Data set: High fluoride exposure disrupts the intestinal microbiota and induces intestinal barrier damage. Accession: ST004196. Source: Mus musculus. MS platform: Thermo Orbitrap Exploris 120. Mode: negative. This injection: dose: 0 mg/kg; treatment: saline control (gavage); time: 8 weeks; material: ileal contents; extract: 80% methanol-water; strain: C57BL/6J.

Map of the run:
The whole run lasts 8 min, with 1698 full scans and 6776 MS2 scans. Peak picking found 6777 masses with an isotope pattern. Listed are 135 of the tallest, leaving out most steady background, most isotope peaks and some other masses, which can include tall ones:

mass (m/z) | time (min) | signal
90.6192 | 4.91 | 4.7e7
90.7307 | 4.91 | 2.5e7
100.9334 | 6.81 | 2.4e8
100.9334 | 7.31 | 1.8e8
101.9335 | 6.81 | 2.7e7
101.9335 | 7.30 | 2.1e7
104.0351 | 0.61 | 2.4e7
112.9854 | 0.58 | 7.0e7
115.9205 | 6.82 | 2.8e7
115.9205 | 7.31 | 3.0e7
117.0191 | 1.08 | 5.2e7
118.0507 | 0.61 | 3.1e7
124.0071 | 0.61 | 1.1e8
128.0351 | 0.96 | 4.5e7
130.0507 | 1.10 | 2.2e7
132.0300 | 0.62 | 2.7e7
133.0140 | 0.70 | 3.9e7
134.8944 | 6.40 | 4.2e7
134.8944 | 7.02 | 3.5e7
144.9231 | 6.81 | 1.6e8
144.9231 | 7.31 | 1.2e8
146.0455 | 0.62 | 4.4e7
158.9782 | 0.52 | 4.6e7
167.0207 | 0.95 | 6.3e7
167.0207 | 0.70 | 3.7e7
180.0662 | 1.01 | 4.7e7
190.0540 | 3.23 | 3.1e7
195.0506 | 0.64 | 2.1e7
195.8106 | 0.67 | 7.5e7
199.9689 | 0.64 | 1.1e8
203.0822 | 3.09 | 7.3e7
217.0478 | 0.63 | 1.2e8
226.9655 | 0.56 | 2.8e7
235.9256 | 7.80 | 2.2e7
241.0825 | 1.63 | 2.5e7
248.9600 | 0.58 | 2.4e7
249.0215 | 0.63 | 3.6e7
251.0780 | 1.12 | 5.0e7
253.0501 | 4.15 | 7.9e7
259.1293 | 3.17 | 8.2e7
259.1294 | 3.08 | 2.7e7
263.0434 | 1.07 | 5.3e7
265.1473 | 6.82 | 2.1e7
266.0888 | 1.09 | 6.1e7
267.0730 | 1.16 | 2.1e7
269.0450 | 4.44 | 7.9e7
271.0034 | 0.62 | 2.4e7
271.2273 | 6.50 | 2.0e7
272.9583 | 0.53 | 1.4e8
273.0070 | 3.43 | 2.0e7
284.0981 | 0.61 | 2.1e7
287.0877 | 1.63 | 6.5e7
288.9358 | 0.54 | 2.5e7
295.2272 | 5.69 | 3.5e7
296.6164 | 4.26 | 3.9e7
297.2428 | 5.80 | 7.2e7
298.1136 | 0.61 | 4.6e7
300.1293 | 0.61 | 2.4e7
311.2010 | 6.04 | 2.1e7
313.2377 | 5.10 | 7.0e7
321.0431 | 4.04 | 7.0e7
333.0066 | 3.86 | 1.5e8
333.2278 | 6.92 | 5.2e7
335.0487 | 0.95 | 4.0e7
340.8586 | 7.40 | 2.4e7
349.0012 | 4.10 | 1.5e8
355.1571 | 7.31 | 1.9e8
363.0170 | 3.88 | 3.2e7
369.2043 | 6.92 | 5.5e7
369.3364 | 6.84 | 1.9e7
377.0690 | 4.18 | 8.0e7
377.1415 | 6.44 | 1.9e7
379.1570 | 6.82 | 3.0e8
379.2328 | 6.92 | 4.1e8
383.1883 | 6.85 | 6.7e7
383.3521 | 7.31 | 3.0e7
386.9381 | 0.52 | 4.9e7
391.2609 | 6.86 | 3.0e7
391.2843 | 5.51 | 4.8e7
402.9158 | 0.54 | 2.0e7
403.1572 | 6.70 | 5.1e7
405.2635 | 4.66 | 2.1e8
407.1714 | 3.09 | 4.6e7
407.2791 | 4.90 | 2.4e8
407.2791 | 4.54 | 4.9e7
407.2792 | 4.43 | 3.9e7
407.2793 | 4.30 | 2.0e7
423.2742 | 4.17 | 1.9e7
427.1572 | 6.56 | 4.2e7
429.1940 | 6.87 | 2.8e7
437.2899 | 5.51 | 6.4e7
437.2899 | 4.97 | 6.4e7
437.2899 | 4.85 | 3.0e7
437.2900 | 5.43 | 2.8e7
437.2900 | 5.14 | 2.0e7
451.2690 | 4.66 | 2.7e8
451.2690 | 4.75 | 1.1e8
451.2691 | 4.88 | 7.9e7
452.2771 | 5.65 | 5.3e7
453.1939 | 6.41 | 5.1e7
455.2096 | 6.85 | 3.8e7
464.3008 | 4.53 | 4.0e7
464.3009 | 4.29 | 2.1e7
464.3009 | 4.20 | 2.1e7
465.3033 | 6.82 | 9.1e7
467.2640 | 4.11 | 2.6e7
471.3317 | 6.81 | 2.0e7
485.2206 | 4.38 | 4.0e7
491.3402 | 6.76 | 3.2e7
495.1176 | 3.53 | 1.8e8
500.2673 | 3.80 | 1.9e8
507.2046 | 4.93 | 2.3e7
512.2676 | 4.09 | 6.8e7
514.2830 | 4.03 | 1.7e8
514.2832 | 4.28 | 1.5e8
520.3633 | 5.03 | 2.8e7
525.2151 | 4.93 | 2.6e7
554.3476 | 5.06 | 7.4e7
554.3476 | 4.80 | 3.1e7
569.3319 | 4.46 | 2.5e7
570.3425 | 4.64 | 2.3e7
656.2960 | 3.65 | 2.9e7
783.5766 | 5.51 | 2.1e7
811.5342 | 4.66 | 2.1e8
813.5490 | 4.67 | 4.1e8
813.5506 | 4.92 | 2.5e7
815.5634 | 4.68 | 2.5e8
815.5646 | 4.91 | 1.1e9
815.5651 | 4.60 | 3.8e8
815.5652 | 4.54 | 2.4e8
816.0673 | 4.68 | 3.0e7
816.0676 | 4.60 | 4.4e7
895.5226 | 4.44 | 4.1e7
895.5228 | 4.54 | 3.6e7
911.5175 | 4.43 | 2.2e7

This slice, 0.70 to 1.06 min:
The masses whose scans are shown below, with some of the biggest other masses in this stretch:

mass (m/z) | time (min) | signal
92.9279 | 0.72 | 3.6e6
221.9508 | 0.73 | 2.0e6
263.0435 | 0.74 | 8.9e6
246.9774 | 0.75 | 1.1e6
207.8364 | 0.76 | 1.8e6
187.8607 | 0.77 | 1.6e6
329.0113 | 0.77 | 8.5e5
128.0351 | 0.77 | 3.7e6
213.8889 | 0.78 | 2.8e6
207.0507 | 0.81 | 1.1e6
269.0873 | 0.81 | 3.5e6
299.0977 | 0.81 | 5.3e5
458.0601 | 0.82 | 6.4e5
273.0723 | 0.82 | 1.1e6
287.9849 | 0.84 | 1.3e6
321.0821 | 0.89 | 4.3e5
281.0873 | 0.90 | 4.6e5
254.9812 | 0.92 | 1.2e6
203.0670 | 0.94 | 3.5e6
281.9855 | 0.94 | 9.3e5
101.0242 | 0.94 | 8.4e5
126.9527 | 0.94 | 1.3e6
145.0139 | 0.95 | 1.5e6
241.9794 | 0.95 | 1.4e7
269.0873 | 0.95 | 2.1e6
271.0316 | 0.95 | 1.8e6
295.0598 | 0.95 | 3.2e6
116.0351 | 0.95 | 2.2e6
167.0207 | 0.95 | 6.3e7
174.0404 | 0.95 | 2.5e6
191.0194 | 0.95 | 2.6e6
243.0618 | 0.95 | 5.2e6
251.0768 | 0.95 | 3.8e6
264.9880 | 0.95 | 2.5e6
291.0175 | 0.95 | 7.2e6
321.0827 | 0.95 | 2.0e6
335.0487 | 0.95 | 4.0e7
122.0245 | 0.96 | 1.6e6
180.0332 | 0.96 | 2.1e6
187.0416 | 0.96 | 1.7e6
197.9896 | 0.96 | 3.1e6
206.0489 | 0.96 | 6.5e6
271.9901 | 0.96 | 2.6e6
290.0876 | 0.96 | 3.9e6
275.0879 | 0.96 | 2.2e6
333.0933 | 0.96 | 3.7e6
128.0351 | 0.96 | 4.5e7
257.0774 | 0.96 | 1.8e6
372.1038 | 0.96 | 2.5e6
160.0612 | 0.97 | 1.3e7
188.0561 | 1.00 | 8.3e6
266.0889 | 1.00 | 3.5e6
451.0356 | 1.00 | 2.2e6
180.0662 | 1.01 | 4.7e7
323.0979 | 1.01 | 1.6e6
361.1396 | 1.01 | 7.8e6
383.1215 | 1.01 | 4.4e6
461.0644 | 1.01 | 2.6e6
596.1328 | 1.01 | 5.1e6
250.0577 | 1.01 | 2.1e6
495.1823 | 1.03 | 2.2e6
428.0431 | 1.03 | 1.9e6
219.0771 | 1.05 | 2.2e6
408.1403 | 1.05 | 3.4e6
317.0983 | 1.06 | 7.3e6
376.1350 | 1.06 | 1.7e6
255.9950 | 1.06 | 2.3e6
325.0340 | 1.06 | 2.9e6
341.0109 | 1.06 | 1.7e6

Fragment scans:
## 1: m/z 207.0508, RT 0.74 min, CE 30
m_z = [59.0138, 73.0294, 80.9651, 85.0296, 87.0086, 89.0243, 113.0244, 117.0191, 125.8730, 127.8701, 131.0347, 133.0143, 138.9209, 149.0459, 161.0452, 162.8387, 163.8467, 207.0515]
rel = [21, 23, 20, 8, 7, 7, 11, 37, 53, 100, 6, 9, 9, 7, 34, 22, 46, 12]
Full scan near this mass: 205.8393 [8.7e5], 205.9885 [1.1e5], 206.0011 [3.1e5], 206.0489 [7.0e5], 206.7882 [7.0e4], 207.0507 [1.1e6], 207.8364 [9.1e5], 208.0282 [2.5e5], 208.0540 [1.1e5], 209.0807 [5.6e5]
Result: Best ion formula, uncertain: C7H11O7-. Much of the strong signal is not assigned to this ion.

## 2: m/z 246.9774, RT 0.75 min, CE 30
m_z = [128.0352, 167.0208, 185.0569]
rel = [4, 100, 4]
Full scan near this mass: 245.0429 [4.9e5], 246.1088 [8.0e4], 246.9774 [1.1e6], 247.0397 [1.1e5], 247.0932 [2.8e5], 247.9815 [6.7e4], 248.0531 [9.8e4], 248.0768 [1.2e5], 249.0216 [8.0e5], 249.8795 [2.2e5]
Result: Composition C5H3N4O6S-; not identified further. (p = 0.99).
Annotated peaks:
167.0208 C5H3N4O3- loss of SO3

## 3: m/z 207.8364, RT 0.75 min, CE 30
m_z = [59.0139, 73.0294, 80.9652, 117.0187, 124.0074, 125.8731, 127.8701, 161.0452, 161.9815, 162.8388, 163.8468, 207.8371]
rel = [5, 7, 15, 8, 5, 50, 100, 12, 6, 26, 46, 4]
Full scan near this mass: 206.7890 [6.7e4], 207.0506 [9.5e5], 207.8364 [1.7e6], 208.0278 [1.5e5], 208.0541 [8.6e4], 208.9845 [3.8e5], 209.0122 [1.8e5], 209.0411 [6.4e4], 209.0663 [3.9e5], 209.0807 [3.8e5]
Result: Likely inorganic or metal-containing ion. (p = 0.80)

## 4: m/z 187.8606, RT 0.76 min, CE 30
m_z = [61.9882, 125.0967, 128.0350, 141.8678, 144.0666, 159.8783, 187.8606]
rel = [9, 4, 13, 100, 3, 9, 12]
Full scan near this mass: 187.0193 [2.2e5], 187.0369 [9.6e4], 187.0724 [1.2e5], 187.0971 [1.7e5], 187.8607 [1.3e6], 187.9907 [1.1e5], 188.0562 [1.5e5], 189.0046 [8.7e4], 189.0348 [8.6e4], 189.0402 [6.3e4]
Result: Likely inorganic or metal-containing ion. (p = 0.80)

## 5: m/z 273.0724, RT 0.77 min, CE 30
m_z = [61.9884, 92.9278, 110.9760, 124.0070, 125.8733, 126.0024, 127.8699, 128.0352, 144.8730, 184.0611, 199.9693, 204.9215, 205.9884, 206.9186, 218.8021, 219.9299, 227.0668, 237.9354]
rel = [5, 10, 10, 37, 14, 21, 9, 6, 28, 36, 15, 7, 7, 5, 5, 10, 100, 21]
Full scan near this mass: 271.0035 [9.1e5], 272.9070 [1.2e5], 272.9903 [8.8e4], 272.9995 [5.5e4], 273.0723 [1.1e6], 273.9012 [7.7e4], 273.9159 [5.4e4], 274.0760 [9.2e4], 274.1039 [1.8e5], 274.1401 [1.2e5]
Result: Composition C10H13N2O7-; not identified further.

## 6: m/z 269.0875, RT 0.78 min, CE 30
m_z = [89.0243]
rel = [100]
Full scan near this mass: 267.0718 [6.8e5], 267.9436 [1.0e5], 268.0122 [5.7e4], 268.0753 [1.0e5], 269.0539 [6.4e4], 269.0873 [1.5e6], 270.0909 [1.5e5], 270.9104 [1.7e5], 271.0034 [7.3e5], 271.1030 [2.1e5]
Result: Best ion formula, uncertain: C9H17O9-. A better scan would help confirm this. (p = 0.81).
Annotated peaks:
89.0243 C3H5O3-

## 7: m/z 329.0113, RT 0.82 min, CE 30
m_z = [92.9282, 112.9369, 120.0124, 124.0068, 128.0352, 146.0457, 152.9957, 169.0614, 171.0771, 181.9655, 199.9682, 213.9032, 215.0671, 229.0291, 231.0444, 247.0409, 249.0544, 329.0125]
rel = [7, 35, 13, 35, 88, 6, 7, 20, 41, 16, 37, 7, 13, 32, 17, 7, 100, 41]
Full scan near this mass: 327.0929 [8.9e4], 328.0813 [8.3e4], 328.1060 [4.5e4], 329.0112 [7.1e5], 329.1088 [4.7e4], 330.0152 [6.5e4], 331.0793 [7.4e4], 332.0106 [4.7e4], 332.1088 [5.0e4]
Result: Ion C8H13N2O8S2-, likely [M-H]- of C8H14N2O8S2; structure open. (p = 0.99).
Annotated peaks:
112.9369 HO3S2-
120.0124 C3H6NO2S-
124.0068 C2H6NO3S-
128.0352 C5H6NO3-
146.0457 C5H8NO4-
169.0614 C7H9N2O3-
171.0771 C7H11N2O3-
199.9682 C3H6NO5S2-
215.0671 C8H11N2O5-
229.0291 C8H9N2O4S-
231.0444 C8H11N2O4S- loss of H2O4S
249.0544 C8H13N2O5S- loss of SO3
329.0125 C8H13N2O8S2- (precursor)
Possible structures for C8H14N2O8S2 [M-H]- (probability):
NC(CCC(=O)NC(CSS(=O)(=O)O)C(=O)O)C(=O)O (in silico) 0.22
NC(CSS(=O)(=O)O)C(=O)NC(CCC(=O)O)C(=O)O 0.03
something else 0.75

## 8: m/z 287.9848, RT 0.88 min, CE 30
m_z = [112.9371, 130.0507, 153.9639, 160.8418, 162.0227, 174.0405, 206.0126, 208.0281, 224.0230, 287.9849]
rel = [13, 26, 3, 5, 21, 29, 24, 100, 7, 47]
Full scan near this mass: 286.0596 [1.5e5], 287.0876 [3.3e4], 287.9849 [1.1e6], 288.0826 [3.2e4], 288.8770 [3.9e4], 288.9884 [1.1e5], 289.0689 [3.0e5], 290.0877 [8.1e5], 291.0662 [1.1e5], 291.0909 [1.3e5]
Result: Best ion formula, uncertain: C6H10NO8S2-. (p = 0.82).
Annotated peaks:
112.9371 HO3S2-
130.0507 C5H8NO3-
162.0227 C5H8NO3S-
174.0405 C6H8NO5-
206.0126 C6H8NO5S- loss of H2O3S
208.0281 C6H10NO5S- loss of SO3
224.0230 C6H10NO6S- loss of O2S
287.9849 C6H10NO8S2- (precursor)

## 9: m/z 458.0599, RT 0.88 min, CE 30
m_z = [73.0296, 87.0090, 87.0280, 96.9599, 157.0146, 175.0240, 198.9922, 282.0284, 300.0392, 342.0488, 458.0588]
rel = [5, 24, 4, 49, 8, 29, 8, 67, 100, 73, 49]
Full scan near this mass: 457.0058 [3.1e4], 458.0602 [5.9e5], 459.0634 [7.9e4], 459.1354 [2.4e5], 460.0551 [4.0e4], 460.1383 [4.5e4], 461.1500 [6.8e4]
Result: Composition C14H20NO14S-; not identified further. (p = 0.98).
Annotated peaks:
73.0296 C3H5O2-
87.0090 C3H3O3-
87.0280 C4H7S-
96.9599 HO4S-
157.0146 C6H5O5-
175.0240 C6H7O6-
198.9922 C4H7O7S-
282.0284 C8H12NO8S-
300.0392 C8H14NO9S-
342.0488 C10H16NO10S-
458.0588 C14H20NO14S- (precursor)

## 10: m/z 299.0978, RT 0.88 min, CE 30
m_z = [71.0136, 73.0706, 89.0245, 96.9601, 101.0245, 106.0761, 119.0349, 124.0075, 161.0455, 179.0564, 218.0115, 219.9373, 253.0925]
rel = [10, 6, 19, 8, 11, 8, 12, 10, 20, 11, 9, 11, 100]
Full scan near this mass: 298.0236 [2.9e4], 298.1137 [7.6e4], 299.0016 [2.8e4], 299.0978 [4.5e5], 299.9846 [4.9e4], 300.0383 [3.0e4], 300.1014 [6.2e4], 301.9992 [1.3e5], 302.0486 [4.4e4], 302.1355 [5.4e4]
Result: Composition C10H19O10-; not identified further. (p = 1.00).
Annotated peaks:
71.0136 C3H3O2-
89.0245 C3H5O3-
101.0245 C4H5O3-
119.0349 C4H7O4-
161.0455 C6H9O5-
179.0564 C6H11O6-
253.0925 C9H17O8- loss of CH2O2

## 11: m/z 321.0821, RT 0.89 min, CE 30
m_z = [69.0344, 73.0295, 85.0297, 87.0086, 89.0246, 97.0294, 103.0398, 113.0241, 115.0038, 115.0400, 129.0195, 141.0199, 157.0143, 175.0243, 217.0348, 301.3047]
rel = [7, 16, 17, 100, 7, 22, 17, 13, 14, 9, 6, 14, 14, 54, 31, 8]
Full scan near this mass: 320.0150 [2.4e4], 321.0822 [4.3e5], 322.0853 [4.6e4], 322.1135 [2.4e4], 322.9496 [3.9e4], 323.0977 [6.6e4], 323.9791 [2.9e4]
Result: Ion C12H17O10-, likely [M-H]- of C12H18O10; structure open. (p = 0.97).
Annotated peaks:
69.0344 C4H5O-
73.0295 C3H5O2-
85.0297 C4H5O2-
87.0086 C3H3O3-
89.0246 C3H5O3-
97.0294 C5H5O2-
103.0398 C4H7O3-
113.0241 C5H5O3-
115.0038 C4H3O4-
115.0400 C5H7O3-
129.0195 C5H5O4-
141.0199 C6H5O4-
157.0143 C6H5O5-
175.0243 C6H7O6-
217.0348 C8H9O7-
Possible structures for C12H18O10 [M-H]- (probability):
Lepidimoic acid, CC1OC(O)C(OC2OC(C(=O)O)=CC(O)C2O)C(O)C1O 0.18
CC(O)C(O)C(O)C(C=O)OC1OC(C(=O)O)=CC(O)C1O 0.06
CC(O)C1OC(O)C(OC2OC(C(=O)O)=CC(O)C2O)C1O 0.06
O=C1OC(C(O)CO)C(O)=C1OC1OC(CO)C(O)CC1O 0.03
something else 0.67

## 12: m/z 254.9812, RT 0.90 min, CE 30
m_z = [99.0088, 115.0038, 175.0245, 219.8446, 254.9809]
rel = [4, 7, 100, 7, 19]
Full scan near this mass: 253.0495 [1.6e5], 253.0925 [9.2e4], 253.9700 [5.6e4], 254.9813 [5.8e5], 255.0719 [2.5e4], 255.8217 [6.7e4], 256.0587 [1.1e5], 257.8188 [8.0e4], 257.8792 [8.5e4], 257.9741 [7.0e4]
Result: Ion C6H7O9S-, likely [M-H]- of C6H8O9S; structure open. (p = 0.98).
Annotated peaks:
115.0038 C4H3O4-
175.0245 C6H7O6- loss of SO3
254.9809 C6H7O9S- (precursor)
Possible structures for C6H8O9S [M-H]- (probability):
ascorbic acid 2-sulfate, O=C1OC(C(O)CO)C(O)=C1OS(=O)(=O)O 0.26
Ascorbic acid 3-sulfate, O=C1OC(C(O)CO)C(OS(=O)(=O)O)=C1O 0.08
something else 0.66

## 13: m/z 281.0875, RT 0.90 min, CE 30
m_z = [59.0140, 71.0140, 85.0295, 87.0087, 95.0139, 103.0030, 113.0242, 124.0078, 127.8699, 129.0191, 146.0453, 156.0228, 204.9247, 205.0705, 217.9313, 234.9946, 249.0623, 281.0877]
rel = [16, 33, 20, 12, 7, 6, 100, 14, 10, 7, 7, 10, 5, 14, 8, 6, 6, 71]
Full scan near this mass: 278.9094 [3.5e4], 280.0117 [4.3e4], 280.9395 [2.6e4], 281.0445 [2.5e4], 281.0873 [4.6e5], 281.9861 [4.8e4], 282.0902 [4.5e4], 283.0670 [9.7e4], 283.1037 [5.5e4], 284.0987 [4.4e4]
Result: Ion C10H17O9-, likely [M-H]- of C10H18O9; structure open. (p = 0.96).
Annotated peaks:
59.0140 C2H3O2-
71.0140 C3H3O2-
85.0295 C4H5O2-
87.0087 C3H3O3-
95.0139 C5H3O2-
103.0030 C3H3O4-
113.0242 C5H5O3-
129.0191 C5H5O4-
205.0705 C8H13O6- loss of C2H4O3
281.0877 C10H17O9- (precursor)

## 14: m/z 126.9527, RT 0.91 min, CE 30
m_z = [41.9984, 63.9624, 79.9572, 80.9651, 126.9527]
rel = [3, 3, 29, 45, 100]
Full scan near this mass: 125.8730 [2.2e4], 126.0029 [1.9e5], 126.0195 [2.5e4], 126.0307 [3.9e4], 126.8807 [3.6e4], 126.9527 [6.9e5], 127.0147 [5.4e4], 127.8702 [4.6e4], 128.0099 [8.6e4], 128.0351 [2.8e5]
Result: Ion CH3O3S2-, likely [M-H]- of CH4O3S2; structure open. (p = 0.99).
Annotated peaks:
80.9651 HO3S- loss of CH2S
126.9527 CH3O3S2- (precursor)
Possible structures for CH4O3S2 [M-H]- (probability):
sulfanylmethanesulfonic acid, O=S(=O)(O)CS 0.38
sulfosulfanylmethane, CSS(=O)(=O)O 0.37
something else 0.25

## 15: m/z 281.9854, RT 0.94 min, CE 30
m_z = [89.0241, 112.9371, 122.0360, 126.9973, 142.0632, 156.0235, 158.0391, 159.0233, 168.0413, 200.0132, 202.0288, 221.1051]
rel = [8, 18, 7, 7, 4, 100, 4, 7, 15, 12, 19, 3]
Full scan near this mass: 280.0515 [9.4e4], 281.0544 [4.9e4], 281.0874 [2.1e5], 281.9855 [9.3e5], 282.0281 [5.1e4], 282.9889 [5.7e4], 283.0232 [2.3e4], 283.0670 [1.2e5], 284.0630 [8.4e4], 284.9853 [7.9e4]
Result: Best ion formula, uncertain: C6H8N3O6S2-. (p = 0.51).
Annotated peaks:
89.0241 C3H5O3-
112.9371 HO3S2-
122.0360 C5H4N3O-
126.9973 C4H3N2OS-
156.0235 C5H6N3OS-
159.0233 C5H7N2O2S-
168.0413 C6H6N3O3-
200.0132 C6H6N3O3S- loss of H2O3S
202.0288 C6H8N3O3S- loss of SO3

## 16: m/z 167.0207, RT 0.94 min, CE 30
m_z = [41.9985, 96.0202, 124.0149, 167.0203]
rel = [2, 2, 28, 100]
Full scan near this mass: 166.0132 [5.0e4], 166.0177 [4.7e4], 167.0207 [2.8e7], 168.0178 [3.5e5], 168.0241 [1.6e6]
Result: Composition C5H3N4O3-; not identified further. (p = 1.00).
Annotated peaks:
41.9985 CNO-
96.0202 C3H2N3O- loss of C2HNO2
124.0149 C4H2N3O2- loss of HNCO
167.0203 C5H3N4O3- (precursor)

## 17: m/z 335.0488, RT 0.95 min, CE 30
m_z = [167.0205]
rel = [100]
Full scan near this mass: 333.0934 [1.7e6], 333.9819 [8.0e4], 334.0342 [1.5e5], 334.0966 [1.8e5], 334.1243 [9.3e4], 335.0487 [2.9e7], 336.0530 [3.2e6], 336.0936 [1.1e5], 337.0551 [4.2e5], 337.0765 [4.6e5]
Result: Composition C10H7N8O6-; not identified further. This ion alone may not settle the call. (p = 0.98).
Annotated peaks:
167.0205 C5H3N4O3-

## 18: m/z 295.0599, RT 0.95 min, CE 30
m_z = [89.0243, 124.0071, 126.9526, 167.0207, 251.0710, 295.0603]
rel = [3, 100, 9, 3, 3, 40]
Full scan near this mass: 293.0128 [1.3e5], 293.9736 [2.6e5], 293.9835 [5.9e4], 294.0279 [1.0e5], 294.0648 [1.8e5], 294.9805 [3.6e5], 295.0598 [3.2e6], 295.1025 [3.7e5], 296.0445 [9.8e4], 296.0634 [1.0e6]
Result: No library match. No confident formula.

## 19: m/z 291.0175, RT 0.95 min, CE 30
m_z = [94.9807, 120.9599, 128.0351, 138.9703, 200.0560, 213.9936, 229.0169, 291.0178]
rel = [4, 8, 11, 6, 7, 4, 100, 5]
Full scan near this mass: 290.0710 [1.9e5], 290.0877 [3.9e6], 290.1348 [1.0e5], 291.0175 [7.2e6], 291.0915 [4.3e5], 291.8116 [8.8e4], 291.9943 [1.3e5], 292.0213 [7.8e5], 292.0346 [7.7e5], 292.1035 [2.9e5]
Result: Ion C10H11O8S-, likely [M-H]- of C10H12O8S; structure open. (p = 0.92).
Annotated peaks:
120.9599 C2HO4S-
138.9703 C2H3O5S-
229.0169 C9H9O5S- loss of CH2O3
291.0178 C10H11O8S- (precursor)
Possible structures for C10H12O8S [M-H]- (probability):
COc1cc(C(O)C(C(=O)O)S(=O)(=O)O)ccc1O (in silico) 0.20
something else 0.80

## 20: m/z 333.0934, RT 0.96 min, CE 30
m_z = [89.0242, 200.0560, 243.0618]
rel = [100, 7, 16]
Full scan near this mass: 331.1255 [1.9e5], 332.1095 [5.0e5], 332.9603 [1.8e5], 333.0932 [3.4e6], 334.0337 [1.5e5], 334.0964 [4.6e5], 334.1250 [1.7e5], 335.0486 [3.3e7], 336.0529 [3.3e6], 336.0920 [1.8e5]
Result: Best ion formula, uncertain: C12H17N2O9-. (p = 0.60).
Annotated peaks:
89.0242 C3H5O3-
200.0560 C8H10NO5-
243.0618 C9H11N2O6- loss of C3H6O3

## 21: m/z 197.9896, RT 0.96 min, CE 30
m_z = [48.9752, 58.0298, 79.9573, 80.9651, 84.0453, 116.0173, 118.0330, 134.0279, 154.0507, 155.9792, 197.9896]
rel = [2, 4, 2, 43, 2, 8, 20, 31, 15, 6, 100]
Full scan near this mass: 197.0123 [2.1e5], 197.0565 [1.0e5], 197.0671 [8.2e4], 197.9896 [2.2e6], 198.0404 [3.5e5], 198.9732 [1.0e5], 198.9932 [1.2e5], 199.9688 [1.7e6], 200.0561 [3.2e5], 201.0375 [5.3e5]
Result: Ion C4H8NO4S2-, likely [M-H]- of C4H9NO4S2; structure open. (p = 1.00).
Annotated peaks:
48.9752 HOS-
58.0298 C2H4NO-
80.9651 HO3S-
116.0173 C4H6NOS- loss of H2O3S
118.0330 C4H8NOS- loss of SO3
134.0279 C4H8NO2S- loss of O2S
155.9792 C2H6NO3S2- loss of C2H2O
197.9896 C4H8NO4S2- (precursor)
Possible structures for C4H9NO4S2 [M-H]- (probability):
1-oxo-1-(2-sulfosulfanylethylamino)ethane, CC(=O)NCCSS(=O)(=O)O (in silico) 0.20
something else 0.80

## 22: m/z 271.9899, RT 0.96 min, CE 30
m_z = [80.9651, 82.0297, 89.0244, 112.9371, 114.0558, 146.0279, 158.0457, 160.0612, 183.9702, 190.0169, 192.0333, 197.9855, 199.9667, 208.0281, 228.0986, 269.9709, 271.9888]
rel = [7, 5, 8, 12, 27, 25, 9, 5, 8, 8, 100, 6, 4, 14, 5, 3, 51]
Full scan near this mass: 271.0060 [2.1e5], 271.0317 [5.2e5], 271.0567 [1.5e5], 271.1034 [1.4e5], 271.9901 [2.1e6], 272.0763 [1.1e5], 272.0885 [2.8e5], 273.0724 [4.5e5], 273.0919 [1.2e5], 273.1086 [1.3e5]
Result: Ion C6H10NO7S2-, likely [M-H]- of C6H11NO7S2; structure open. (p = 0.97). Class: Carboxylic acids and derivatives.
Annotated peaks:
80.9651 HO3S-
82.0297 C4H4NO-
89.0244 C3H5O3-
112.9371 HO3S2-
114.0558 C5H8NO2-
146.0279 C5H8NO2S-
158.0457 C6H8NO4-
160.0612 C6H10NO4-
190.0169 C6H8NO4S- loss of H2O3S
192.0333 C6H10NO4S- loss of SO3
208.0281 C6H10NO5S- loss of O2S
271.9888 C6H10NO7S2- (precursor)
Possible structures for C6H11NO7S2 [M-H]- (probability):
CC(O)C(=O)NC(CSS(=O)(=O)O)C(=O)O (in silico) 0.16
CC(NC(CSS(=O)(=O)O)C(=O)O)C(=O)O (in silico) 0.04
something else 0.80

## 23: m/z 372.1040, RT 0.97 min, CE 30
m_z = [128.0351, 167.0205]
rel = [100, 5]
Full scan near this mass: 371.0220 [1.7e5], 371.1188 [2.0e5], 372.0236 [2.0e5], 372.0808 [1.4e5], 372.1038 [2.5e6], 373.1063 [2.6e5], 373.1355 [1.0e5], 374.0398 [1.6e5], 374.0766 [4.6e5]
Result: Formula C14H19N3O9 ([M-H]-), rings plus double bonds: 7. No structure assigned.
Annotated peaks:
128.0351 C5H6NO3-

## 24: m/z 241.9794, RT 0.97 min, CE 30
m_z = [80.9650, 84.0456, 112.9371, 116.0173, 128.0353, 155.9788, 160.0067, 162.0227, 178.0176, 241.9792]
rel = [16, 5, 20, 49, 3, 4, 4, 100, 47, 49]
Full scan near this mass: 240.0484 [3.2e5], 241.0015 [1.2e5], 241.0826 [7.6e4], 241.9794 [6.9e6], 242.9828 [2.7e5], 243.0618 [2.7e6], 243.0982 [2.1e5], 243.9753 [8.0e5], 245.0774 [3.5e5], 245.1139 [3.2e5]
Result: Ion C5H8NO6S2-, likely [M-H]- of C5H9NO6S2; structure open. (p = 1.00).
Annotated peaks:
80.9650 HO3S-
84.0456 C4H6NO-
112.9371 HO3S2-
116.0173 C4H6NOS-
155.9788 C2H6NO3S2- loss of C3H2O3
162.0227 C5H8NO3S- loss of SO3
178.0176 C5H8NO4S- loss of O2S
241.9792 C5H8NO6S2- (precursor)
Possible structures for C5H9NO6S2 [M-H]- (probability):
CC(=O)NC(CSS(=O)(=O)O)C(=O)O (in silico) 0.22
something else 0.78

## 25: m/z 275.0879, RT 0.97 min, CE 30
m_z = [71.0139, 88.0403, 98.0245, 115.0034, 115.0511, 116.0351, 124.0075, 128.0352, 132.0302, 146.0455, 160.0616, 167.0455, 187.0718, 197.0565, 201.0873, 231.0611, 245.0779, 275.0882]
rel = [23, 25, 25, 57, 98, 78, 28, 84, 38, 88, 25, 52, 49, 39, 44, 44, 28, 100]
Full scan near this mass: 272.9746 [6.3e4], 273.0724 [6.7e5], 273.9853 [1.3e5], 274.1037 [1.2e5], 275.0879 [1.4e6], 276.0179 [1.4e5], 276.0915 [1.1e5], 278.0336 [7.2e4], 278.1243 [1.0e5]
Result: Composition C10H15N2O7-; not identified further. (p = 1.00).
Annotated peaks:
71.0139 C3H3O2-
88.0403 C3H6NO2-
98.0245 C4H4NO2-
115.0034 C4H3O4-
115.0511 C4H7N2O2-
116.0351 C4H6NO3-
128.0352 C5H6NO3-
132.0302 C4H6NO4-
146.0455 C5H8NO4-
160.0616 C6H10NO4-
167.0455 C7H7N2O3-
187.0718 C7H11N2O4- loss of C3H4O3
197.0565 C8H9N2O4- loss of C2H6O3
201.0873 C8H13N2O4- loss of C2H2O3
231.0611 C8H11N2O6- loss of C2H4O
245.0779 C9H13N2O6- loss of CH2O
275.0882 C10H15N2O7- (precursor)

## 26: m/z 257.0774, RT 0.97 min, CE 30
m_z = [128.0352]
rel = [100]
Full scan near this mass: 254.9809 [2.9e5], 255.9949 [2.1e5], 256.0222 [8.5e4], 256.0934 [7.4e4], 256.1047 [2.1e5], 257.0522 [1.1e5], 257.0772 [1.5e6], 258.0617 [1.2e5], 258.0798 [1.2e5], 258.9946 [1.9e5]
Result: Composition C10H13N2O6-; not identified further. (p = 0.98).
Annotated peaks:
128.0352 C5H6NO3-

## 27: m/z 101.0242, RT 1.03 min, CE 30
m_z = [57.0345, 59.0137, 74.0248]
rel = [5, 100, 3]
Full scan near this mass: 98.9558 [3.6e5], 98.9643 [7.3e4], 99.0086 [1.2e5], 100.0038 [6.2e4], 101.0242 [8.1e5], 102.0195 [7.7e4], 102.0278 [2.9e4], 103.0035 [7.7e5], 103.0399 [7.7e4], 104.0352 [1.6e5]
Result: Composition C4H5O3-; not identified further. Possibly formed in the source. (p = 1.00).
Annotated peaks:
57.0345 C3H5O- loss of CO2
59.0137 C2H3O2- loss of C2H2O

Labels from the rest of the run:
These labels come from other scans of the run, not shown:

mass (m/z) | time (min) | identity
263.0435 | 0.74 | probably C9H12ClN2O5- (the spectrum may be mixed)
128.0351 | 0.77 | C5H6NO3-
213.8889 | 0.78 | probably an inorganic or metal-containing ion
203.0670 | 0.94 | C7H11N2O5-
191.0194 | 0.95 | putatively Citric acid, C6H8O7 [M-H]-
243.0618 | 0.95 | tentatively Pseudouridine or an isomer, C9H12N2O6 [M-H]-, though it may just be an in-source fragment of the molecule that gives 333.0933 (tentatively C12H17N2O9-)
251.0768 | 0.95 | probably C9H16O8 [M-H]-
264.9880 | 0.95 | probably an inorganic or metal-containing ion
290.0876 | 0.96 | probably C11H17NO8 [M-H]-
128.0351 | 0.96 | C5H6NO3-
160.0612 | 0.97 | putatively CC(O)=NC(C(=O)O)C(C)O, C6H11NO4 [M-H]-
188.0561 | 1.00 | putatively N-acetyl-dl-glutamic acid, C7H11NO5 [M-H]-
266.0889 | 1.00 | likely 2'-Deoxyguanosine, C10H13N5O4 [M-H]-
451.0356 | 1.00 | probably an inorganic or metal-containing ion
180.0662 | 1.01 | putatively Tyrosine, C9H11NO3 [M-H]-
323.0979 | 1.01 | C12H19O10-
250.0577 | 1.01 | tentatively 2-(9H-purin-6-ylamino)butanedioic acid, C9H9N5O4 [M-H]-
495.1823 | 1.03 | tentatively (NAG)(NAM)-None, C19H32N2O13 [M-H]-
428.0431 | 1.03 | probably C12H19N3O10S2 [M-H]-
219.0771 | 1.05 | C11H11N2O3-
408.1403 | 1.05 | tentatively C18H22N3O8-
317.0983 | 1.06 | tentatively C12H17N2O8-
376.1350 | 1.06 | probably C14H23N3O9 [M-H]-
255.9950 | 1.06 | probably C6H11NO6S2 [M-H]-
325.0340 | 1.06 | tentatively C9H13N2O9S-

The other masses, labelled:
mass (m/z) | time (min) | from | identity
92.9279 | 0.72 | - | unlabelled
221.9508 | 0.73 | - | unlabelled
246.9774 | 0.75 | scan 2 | C5H3N4O6S-
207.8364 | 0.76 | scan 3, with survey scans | probably an isotope peak of 205.8394
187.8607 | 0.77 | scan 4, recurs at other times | probably an inorganic or metal-containing ion (perhaps background, or a peak's tail)
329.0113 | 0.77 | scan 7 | probably C8H14N2O8S2 [M-H]-
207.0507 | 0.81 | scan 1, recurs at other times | tentatively C7H11O7- (the spectrum may be mixed) (perhaps background, or a peak's tail)
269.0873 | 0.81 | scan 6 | tentatively C9H17O9-
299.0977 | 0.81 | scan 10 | C10H19O10-
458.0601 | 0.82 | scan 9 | C14H20NO14S-
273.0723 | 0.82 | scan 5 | probably C10H13N2O7-
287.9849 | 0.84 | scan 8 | tentatively C6H10NO8S2-
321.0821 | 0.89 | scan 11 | probably C12H18O10 [M-H]-
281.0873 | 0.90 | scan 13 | probably C10H18O9 [M-H]-
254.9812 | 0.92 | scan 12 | probably C6H8O9S [M-H]-
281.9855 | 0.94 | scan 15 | tentatively C6H8N3O6S2-
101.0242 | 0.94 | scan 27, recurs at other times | C4H5O3- (perhaps background, or a peak's tail)
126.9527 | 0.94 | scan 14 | probably CH4O3S2 [M-H]-
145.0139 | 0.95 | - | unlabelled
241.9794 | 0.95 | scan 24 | probably C5H9NO6S2 [M-H]-
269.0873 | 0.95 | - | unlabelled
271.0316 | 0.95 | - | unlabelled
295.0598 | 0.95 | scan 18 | unlabelled
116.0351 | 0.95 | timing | probably an in-source fragment of the molecule that gives 275.0879 (C10H15N2O7-)
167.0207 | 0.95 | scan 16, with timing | C5H3N4O3-, probably an in-source fragment of the molecule that gives 335.0487 (C10H7N8O6-)
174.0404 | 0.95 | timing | probably [M+HCOO]- of the molecule that gives 128.0351 (C5H7NO3)
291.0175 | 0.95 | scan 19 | probably C10H12O8S [M-H]-
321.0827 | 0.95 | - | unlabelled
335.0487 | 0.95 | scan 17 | probably C10H7N8O6-
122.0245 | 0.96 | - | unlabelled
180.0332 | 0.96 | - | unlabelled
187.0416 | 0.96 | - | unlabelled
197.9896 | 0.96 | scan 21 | probably C4H9NO4S2 [M-H]-
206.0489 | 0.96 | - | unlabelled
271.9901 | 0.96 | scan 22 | probably C6H11NO7S2 [M-H]-
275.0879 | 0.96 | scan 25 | C10H15N2O7-
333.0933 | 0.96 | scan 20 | tentatively C12H17N2O9-
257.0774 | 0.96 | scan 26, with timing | probably [2M-H]- of the molecule that gives 128.0351 (C5H7NO3)
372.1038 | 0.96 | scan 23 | probably C14H19N3O9 [M-H]-
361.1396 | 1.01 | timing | probably [2M-H]- of the molecule that gives 180.0662 (putatively Tyrosine)
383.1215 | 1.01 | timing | probably [2M+Na-2H]- of the molecule that gives 180.0662 (putatively Tyrosine)
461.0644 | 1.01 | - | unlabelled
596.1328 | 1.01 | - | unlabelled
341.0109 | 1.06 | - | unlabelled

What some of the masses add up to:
- At 0.96 min, 3 masses probably come from one molecule, C5H7NO3: 128.0351 [M-H]-, 174.0404 [M+HCOO]- and 257.0774 [2M-H]-.
- At 1.01 min, 3 masses probably come from one molecule, putatively Tyrosine (C9H11NO3): 180.0662 [M-H]-, 361.1396 [2M-H]- and 383.1215 [2M+Na-2H]-.